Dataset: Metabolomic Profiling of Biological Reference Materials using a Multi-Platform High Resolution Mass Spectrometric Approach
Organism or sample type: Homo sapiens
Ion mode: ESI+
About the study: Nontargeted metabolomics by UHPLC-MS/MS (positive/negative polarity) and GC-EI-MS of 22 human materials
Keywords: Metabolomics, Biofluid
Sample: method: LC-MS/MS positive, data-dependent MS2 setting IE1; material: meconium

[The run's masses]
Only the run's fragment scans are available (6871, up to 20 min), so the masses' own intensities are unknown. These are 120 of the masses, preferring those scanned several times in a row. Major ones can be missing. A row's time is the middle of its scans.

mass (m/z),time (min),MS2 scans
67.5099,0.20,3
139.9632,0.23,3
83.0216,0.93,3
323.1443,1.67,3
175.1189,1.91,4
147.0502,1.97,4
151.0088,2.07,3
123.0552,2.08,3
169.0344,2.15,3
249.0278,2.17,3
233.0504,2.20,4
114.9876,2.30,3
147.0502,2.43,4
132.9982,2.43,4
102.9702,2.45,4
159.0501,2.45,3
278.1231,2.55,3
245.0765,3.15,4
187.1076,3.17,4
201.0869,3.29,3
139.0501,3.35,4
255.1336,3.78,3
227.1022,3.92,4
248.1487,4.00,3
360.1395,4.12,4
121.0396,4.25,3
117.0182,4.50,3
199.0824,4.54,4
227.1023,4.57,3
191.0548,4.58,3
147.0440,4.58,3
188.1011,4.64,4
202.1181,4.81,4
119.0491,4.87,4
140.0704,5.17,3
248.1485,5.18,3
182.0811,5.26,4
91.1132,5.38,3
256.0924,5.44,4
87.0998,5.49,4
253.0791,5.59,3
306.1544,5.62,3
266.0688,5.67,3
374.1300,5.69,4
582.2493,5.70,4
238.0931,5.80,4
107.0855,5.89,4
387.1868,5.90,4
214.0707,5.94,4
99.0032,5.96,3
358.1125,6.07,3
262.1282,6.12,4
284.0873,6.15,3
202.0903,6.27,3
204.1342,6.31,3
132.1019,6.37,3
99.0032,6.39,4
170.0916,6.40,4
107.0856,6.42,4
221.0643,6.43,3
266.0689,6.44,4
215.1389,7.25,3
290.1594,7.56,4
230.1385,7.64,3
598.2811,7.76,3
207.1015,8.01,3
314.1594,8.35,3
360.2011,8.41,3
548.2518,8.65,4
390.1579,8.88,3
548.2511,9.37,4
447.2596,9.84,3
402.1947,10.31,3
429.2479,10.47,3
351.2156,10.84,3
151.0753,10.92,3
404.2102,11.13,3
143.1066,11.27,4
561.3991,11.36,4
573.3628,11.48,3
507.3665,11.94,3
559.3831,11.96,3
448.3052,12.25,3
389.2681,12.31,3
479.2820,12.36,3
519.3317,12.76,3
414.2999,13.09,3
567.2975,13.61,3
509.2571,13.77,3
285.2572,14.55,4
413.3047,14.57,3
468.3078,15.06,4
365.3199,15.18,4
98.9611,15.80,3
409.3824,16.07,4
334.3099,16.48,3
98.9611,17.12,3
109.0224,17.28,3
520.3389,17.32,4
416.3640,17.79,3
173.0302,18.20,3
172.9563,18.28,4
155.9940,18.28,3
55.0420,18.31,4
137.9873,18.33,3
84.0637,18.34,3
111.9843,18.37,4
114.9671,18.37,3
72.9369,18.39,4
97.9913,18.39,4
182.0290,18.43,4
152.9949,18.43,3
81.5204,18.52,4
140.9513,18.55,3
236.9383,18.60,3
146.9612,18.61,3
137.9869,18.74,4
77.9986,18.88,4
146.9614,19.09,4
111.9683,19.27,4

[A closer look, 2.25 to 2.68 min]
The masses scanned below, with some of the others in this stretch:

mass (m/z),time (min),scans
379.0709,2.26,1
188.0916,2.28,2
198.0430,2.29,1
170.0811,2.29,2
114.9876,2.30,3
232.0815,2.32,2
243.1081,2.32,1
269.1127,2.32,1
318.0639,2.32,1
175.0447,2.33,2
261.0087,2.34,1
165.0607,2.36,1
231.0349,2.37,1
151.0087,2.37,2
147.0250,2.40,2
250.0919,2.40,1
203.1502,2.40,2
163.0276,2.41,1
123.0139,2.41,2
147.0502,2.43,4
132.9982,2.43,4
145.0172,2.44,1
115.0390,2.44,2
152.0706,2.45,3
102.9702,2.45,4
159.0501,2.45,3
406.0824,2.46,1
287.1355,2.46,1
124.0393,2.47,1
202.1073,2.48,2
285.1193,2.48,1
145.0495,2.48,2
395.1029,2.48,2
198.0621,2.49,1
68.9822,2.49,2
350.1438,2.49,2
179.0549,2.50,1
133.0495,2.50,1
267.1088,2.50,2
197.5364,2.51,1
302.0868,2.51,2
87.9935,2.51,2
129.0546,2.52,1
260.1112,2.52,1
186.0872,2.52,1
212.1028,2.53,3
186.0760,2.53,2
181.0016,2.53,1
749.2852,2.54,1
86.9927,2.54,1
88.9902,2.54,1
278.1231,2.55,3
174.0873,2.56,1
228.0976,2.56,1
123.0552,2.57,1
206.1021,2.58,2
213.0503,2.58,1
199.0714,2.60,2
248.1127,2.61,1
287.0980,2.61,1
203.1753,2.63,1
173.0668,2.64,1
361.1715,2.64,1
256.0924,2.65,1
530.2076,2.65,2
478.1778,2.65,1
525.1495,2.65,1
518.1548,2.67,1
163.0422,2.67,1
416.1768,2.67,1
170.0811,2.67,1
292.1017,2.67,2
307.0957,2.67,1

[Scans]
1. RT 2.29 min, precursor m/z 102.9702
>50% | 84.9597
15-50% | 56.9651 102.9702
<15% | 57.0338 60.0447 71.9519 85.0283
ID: Reads as inorganic or metal-containing ion. A better scan would help confirm this.

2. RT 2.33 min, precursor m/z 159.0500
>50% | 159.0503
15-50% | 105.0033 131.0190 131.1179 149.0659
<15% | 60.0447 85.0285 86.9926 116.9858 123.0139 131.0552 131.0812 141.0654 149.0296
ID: Precursor loses CO to 131.0552, C2H4 to 131.0190. By mass alone: 60.0447 C2H6NO+.

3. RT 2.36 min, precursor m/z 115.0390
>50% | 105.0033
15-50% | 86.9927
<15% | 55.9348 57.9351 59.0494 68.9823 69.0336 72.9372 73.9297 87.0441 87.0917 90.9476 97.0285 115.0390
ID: Composition C5H7O3+; not identified further. A better scan would help confirm this. Some main peaks are unassigned, so the spectrum may be mixed.

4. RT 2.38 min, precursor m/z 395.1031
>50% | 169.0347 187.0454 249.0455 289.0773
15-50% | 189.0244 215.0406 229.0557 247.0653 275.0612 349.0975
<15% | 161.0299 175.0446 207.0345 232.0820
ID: Candidate ion formulas, none certain: C19H20N2NaO4S+ 0.11. Precursor loses CH2O2 to 349.0975, C6H10O4 to 249.0455, C6H12O6 to 215.0406.

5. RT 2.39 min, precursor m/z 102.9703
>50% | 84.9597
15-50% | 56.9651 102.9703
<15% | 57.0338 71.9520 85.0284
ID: Reads as inorganic or metal-containing ion. A better scan would help confirm this.

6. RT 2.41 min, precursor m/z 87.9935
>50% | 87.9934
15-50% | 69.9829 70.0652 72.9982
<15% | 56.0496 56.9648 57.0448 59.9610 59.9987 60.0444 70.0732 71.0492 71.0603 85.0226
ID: Precursor loses H2O to 69.9829, CO to 59.9987.

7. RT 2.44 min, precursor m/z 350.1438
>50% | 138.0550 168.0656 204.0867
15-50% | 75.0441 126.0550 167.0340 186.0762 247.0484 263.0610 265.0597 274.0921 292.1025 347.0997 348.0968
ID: Composition C14H24NO9+; not identified further.
Peak assignments: 292.1025: C11H18NO8+ (loss of C3H6O); 274.0921: C11H16NO7+ (loss of C3H8O2); 204.0867: C8H14NO5+ (loss of C6H10O4); 186.0762: C8H12NO4+ (loss of C6H12O5); 168.0656: C8H10NO3+ (loss of C6H14O6); 167.0340: C8H7O4+; 138.0550: C7H8NO2+; 126.0550: C6H8NO2+; 75.0441: C3H7O2+

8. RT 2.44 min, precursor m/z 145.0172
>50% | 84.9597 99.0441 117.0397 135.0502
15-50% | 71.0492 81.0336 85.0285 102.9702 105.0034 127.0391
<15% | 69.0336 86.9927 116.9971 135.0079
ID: Precursor loses C3H6 to 102.9702. By mass alone: 81.0336 C5H5O+, 69.0336 C4H5O+.

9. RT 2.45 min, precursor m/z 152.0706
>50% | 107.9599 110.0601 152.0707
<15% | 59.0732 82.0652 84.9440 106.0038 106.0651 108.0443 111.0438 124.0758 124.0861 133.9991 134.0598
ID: [M+H]+ of C8H9NO2; best candidate, uncertain: Acetaminophen, CC(=O)Nc1ccc(O)cc1.

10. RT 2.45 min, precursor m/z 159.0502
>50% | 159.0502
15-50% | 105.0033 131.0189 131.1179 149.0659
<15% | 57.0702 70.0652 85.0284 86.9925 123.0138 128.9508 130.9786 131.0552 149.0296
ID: Precursor loses CO to 131.0552, C2H4 to 131.0189.

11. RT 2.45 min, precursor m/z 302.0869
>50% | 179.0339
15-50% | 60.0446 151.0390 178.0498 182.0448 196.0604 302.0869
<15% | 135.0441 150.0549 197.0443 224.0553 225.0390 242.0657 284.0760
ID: Composition C12H16NO8+; not identified further.
Peak assignments: 302.0869: C12H16NO8+ precursor; 284.0760: C12H14NO7+ (loss of H2O); 242.0657: C10H12NO6+ (loss of C2H4O2); 225.0390: C10H9O6+ (loss of C2H7NO2); 224.0553: C10H10NO5+ (loss of C2H6O3); 197.0443: C9H9O5+ (loss of C3H7NO3); 196.0604: C9H10NO4+ (loss of C3H6O4); 182.0448: C8H8NO4+ (loss of C4H8O4); 179.0339: C9H7O4+ (loss of C3H9NO4); 178.0498: C9H8NO3+ (loss of C3H8O5); 151.0390: C8H7O3+ (loss of C4H9NO5); 150.0549: C8H8NO2+ (loss of C4H8O6); 135.0441: C8H7O2+ (loss of C4H9NO6); 60.0446: C2H6NO+

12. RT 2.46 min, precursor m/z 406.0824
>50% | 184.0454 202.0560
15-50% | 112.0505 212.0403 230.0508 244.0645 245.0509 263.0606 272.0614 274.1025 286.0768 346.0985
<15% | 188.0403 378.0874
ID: Precursor loses CO to 378.0874, C6H8O6 to 230.0508. By mass alone: 112.0505 C4H6N3O+.

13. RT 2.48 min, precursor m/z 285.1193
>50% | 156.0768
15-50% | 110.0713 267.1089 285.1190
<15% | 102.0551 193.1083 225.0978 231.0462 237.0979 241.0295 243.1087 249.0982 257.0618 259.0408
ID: C11H17N4O5+; most likely C11H16N4O5 as [M+H]+. No structure assigned. Likely class: Carboxylic acids and derivatives.
Peak assignments: 285.1190: C11H17N4O5+ precursor; 267.1089: C11H15N4O4+ (loss of H2O); 249.0982: C11H13N4O3+ (loss of 2 H2O); 243.1087: C9H15N4O4+ (loss of C2H2O); 237.0979: C10H13N4O3+ (loss of CH4O2); 225.0978: C9H13N4O3+ (loss of C2H4O2); 156.0768: C6H10N3O2+ (loss of C5H7NO3); 110.0713: C5H8N3+ (loss of C6H9NO5)
Structure candidates for C11H16N4O5 [M+H]+, most likely first: gamma-Glu-His, NC(CCC(=O)NC(Cc1cnc[nH]1)C(=O)O)C(=O)O, p=50%; not listed, p=50%

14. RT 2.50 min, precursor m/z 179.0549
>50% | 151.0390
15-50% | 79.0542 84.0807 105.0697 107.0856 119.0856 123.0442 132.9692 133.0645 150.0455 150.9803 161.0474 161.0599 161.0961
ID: Unassigned.

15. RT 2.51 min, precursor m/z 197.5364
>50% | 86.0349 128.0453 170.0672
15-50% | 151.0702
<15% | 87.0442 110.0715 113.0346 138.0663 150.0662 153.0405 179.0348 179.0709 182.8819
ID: Not annotated.

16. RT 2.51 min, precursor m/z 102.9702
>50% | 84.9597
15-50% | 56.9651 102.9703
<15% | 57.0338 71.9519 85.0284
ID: Reads as inorganic or metal-containing ion. A better scan would help confirm this.

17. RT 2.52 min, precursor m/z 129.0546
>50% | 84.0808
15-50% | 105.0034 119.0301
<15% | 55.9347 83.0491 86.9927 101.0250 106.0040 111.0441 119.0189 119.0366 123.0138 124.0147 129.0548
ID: By mass alone: 111.0441 C6H7O2+, 83.0491 C5H7O+.

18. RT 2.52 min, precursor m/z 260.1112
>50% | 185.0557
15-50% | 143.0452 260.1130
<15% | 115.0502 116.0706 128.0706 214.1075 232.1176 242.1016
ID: Precursor loses H2O to 242.1016. By mass alone: 128.0706 C6H10NO2+.

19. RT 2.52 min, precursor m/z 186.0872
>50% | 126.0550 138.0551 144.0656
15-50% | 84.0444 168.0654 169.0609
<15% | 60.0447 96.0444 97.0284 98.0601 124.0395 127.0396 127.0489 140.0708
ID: Composition C7H12N3O3+; not identified further.
Peak assignments: 169.0609: C7H9N2O3+ (loss of NH3); 144.0656: C6H10NO3+ (loss of CH2N2); 127.0396: C6H7O3+ (loss of CH5N3); 126.0550: C6H8NO2+ (loss of CH4N2O); 124.0395: C6H6NO2+ (loss of CH6N2O); 98.0601: C5H8NO+ (loss of C2H4N2O2); 97.0284: C5H5O2+ (loss of C2H7N3O); 96.0444: C5H6NO+ (loss of C2H6N2O2); 84.0444: C4H6NO+ (loss of C3H6N2O2); 60.0447: C2H6NO+ (loss of C5H6N2O2)

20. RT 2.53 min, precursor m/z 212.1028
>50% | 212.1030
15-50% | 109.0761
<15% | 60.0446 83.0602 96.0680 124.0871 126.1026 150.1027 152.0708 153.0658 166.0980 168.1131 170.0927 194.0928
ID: [M+H]+ of C9H13N3O3, probably N-Acetyl-3-methylhistidine, CC(=O)NC(Cc1cncn1C)C(=O)O. Likely class: Carboxylic acids and derivatives.
Peak assignments: 212.1030: C9H14N3O3+ precursor; 194.0928: C9H12N3O2+ (loss of H2O); 170.0927: C7H12N3O2+ (loss of C2H2O); 168.1131: C8H14N3O+ (loss of CO2); 166.0980: C8H12N3O+ (loss of CH2O2); 153.0658: C7H9N2O2+ (loss of C2H5NO); 126.1026: C6H12N3+ (loss of C3H2O3); 109.0761: C6H9N2+ (loss of C3H5NO3); 83.0602: C4H7N2+ (loss of C5H7NO3)
Structure candidates for C9H13N3O3 [M+H]+, most likely first: N-Acetyl-3-methylhistidine, CC(=O)NC(Cc1cncn1C)C(=O)O, p=71%; N-Acetyl-1-methyl-histidine, CC(=O)NC(Cc1cn(C)cn1)C(=O)O, p=7%; not listed, p=22%

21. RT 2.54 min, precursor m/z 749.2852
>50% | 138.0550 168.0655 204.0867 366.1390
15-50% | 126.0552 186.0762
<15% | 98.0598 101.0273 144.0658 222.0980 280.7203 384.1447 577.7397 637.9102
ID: Tentatively CC(=O)NC1C(OC2C(CO)OC(OC3C(O)C(CO)OC(O)C3NC(C)=O)C(O)C2O)OC(CO)C(OC2OC(CO)C(O)C(O)C2O)C1O or a related isomer (C28H48N2O21, [M+H]+).
Peak assignments: 366.1390: C14H24NO10+; 222.0980: C8H16NO6+; 204.0867: C8H14NO5+; 186.0762: C8H12NO4+; 168.0655: C8H10NO3+; 144.0658: C6H10NO3+; 138.0550: C7H8NO2+; 126.0552: C6H8NO2+

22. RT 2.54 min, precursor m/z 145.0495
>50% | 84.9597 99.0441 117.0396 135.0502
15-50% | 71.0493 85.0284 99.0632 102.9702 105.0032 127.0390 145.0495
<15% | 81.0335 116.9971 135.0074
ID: Composition C6H9O4+; not identified further.

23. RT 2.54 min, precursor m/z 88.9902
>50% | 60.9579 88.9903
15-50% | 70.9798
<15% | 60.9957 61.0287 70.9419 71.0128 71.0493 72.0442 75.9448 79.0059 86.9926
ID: Reads as inorganic or metal-containing ion.

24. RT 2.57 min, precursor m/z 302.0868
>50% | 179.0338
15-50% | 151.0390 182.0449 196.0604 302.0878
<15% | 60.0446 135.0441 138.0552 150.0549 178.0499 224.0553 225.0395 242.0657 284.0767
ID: Composition C12H16NO8+; not identified further.
Peak assignments: 302.0878: C12H16NO8+ precursor; 284.0767: C12H14NO7+ (loss of H2O); 242.0657: C10H12NO6+ (loss of C2H4O2); 225.0395: C10H9O6+ (loss of C2H7NO2); 224.0553: C10H10NO5+ (loss of C2H6O3); 196.0604: C9H10NO4+ (loss of C3H6O4); 182.0449: C8H8NO4+ (loss of C4H8O4); 179.0338: C9H7O4+ (loss of C3H9NO4); 178.0499: C9H8NO3+ (loss of C3H8O5); 151.0390: C8H7O3+ (loss of C4H9NO5); 150.0549: C8H8NO2+ (loss of C4H8O6); 138.0552: C7H8NO2+ (loss of C5H8O6); 135.0441: C8H7O2+ (loss of C4H9NO6); 60.0446: C2H6NO+

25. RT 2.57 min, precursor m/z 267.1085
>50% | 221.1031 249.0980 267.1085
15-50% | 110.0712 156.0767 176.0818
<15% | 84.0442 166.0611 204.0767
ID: Elutes with scan 13, and together they fit one molecule, C11H16N4O5, as [M+H]+ there and [M+H-H2O]+ here. So this ion is probably C11H15N4O4+.
Peak assignments: 267.1085: C11H15N4O4+ precursor; 249.0980: C11H13N4O3+ (loss of H2O); 221.1031: C10H13N4O2+ (loss of CH2O2); 204.0767: C10H10N3O2+ (loss of CH5NO2); 176.0818: C9H10N3O+ (loss of C2H5NO3); 166.0611: C7H8N3O2+ (loss of C4H7NO2); 156.0767: C6H10N3O2+ (loss of C5H5NO2); 110.0712: C5H8N3+ (loss of C6H7NO4); 84.0442: C4H6NO+ (loss of C7H9N3O3)

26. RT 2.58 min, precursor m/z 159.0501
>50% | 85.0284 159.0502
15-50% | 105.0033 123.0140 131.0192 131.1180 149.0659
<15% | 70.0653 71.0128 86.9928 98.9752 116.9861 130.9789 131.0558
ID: Precursor loses CO to 131.0558, C2H4 to 131.0192.

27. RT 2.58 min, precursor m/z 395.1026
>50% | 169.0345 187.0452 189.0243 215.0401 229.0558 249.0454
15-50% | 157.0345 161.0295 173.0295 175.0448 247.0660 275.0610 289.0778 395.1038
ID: Precursor loses C6H10O4 to 249.0454, C6H12O6 to 215.0401.

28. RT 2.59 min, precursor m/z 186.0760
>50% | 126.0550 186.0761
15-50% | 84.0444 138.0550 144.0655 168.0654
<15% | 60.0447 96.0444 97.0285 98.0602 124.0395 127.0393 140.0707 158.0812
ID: Composition C8H12NO4+; not identified further. Possibly formed in the source.
Peak assignments: 186.0761: C8H12NO4+ precursor; 168.0654: C8H10NO3+ (loss of H2O); 144.0655: C6H10NO3+ (loss of C2H2O); 140.0707: C7H10NO2+ (loss of CH2O2); 138.0550: C7H8NO2+ (loss of CH4O2); 127.0393: C6H7O3+ (loss of C2H5NO); 126.0550: C6H8NO2+ (loss of C2H4O2); 124.0395: C6H6NO2+ (loss of C2H6O2); 98.0602: C5H8NO+ (loss of C3H4O3); 97.0285: C5H5O2+ (loss of C3H7NO2); 96.0444: C5H6NO+ (loss of C3H6O3); 84.0444: C4H6NO+ (loss of C4H6O3); 60.0447: C2H6NO+ (loss of C6H6O3)

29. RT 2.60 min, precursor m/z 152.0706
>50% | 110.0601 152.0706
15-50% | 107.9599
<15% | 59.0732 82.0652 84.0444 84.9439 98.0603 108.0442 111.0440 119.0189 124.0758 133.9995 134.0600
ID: [M+H]+ of C8H9NO2; best candidate, uncertain: Acetaminophen, CC(=O)Nc1ccc(O)cc1.
Peak assignments: 152.0706: C8H10NO2+ precursor; 134.0600: C8H8NO+ (loss of H2O); 124.0758: C7H10NO+ (loss of CO); 110.0601: C6H8NO+ (loss of C2H2O); 84.0444: C4H6NO+ (loss of C4H4O); 82.0652: C5H8N+ (loss of C3H2O2)
Structure candidates for C8H9NO2 [M+H]+, most likely first: Acetaminophen, CC(=O)Nc1ccc(O)cc1, p=70%; not listed, p=30%

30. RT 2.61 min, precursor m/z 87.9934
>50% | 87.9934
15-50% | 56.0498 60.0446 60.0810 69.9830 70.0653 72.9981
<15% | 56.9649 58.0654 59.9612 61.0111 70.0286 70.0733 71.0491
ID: Precursor loses H2O to 69.9830, C2H4 to 59.9612.

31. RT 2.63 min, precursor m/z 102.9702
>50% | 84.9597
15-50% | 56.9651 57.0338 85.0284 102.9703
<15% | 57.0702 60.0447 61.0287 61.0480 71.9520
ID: Reads as inorganic or metal-containing ion. A better scan would help confirm this.

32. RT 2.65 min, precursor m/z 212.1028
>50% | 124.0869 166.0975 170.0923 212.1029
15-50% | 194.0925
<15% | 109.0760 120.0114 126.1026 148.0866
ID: Level 3: C9H13N3O3 | [M+H]+ | N-Acetyl-3-methylhistidine or isomer | CC(=O)NC(Cc1cncn1C)C(=O)O.
Peak assignments: 212.1029: C9H14N3O3+ precursor; 194.0925: C9H12N3O2+ (loss of H2O); 170.0923: C7H12N3O2+ (loss of C2H2O); 166.0975: C8H12N3O+ (loss of CH2O2); 148.0866: C8H10N3+ (loss of CH2O2 + H2O); 126.1026: C6H12N3+ (loss of C3H2O3); 124.0869: C6H10N3+ (loss of C3H4O3); 109.0760: C6H9N2+ (loss of C3H5NO3)

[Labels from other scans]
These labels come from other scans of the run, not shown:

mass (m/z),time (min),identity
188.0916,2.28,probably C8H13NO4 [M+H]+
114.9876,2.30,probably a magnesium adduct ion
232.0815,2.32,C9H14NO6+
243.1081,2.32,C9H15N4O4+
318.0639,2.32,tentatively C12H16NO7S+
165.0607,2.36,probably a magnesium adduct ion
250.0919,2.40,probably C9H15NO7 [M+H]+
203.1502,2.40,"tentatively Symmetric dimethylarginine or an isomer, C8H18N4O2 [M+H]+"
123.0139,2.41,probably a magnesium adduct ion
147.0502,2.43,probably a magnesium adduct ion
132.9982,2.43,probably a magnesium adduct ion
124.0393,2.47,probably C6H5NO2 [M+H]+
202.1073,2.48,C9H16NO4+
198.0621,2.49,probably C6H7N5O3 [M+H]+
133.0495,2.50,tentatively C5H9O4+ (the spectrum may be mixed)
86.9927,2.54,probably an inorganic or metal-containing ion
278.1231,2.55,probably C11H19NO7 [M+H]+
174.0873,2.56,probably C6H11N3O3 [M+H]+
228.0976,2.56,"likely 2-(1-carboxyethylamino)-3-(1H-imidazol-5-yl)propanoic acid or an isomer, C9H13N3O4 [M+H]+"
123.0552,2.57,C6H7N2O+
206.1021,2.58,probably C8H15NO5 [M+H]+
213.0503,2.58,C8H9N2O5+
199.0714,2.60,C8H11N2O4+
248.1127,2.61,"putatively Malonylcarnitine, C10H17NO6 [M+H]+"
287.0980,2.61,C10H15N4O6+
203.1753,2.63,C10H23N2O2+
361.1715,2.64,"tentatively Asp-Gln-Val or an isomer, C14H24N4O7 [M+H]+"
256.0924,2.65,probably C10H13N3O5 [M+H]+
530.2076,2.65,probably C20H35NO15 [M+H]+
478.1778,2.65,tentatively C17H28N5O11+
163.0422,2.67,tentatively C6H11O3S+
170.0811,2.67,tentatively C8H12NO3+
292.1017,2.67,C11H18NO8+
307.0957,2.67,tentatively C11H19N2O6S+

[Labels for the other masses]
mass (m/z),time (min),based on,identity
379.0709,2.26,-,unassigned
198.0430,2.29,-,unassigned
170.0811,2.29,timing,probably [M+H-H2O]+ of the molecule that gives 188.0916 (C8H13NO4)
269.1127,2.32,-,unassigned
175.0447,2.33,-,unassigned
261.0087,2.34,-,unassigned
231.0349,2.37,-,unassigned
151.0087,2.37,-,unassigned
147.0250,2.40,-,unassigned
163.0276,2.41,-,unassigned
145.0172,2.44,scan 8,unassigned
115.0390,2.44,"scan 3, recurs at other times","probably C5H7O3+ (the spectrum may be mixed) (perhaps background, or a peak's tail)"
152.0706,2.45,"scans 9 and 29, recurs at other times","tentatively Acetaminophen, C8H9NO2 [M+H]+ (perhaps background, or a peak's tail)"
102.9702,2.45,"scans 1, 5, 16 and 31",probably an inorganic or metal-containing ion
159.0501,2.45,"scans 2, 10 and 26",unassigned
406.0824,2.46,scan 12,unassigned
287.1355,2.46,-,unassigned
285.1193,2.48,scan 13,probably C11H16N4O5 [M+H]+
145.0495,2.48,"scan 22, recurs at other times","probably C6H9O4+ (perhaps background, or a peak's tail)"
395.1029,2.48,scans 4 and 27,unassigned
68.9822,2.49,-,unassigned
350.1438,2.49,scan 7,C14H24NO9+
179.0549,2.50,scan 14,unassigned
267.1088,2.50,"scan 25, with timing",probably [M+H-H2O]+ of the molecule that gives 285.1193 (C11H16N4O5)
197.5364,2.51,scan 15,unassigned
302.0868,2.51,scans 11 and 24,C12H16NO8+
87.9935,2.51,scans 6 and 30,unassigned
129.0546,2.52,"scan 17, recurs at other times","unassigned (perhaps background, or a peak's tail)"
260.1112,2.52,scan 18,unassigned
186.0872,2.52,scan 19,C7H12N3O3+
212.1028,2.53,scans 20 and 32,"likely N-Acetyl-3-methylhistidine, C9H13N3O3 [M+H]+"
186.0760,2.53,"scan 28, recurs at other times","C8H12NO4+ (perhaps background, or a peak's tail)"
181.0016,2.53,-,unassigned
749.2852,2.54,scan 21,"tentatively CC(=O)NC1C(OC2C(CO)OC(OC3C(O)C(CO)OC(O)C3NC(C)=O)C(O)C2O)OC(CO)C(OC2OC(CO)C(O)C(O)C2O)C1O or an isomer, C28H48N2O21 [M+H]+"
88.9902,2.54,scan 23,probably an inorganic or metal-containing ion
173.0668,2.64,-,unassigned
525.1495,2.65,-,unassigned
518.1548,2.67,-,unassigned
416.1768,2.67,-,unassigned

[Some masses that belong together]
- At 2.28 min, 2 masses probably come from one molecule, C8H13NO4: 188.0916 [M+H]+ and 170.0811 [M+H-H2O]+.
- At 2.48 min, 2 masses probably come from one molecule, C11H16N4O5: 285.1193 [M+H]+ and 267.1088 [M+H-H2O]+.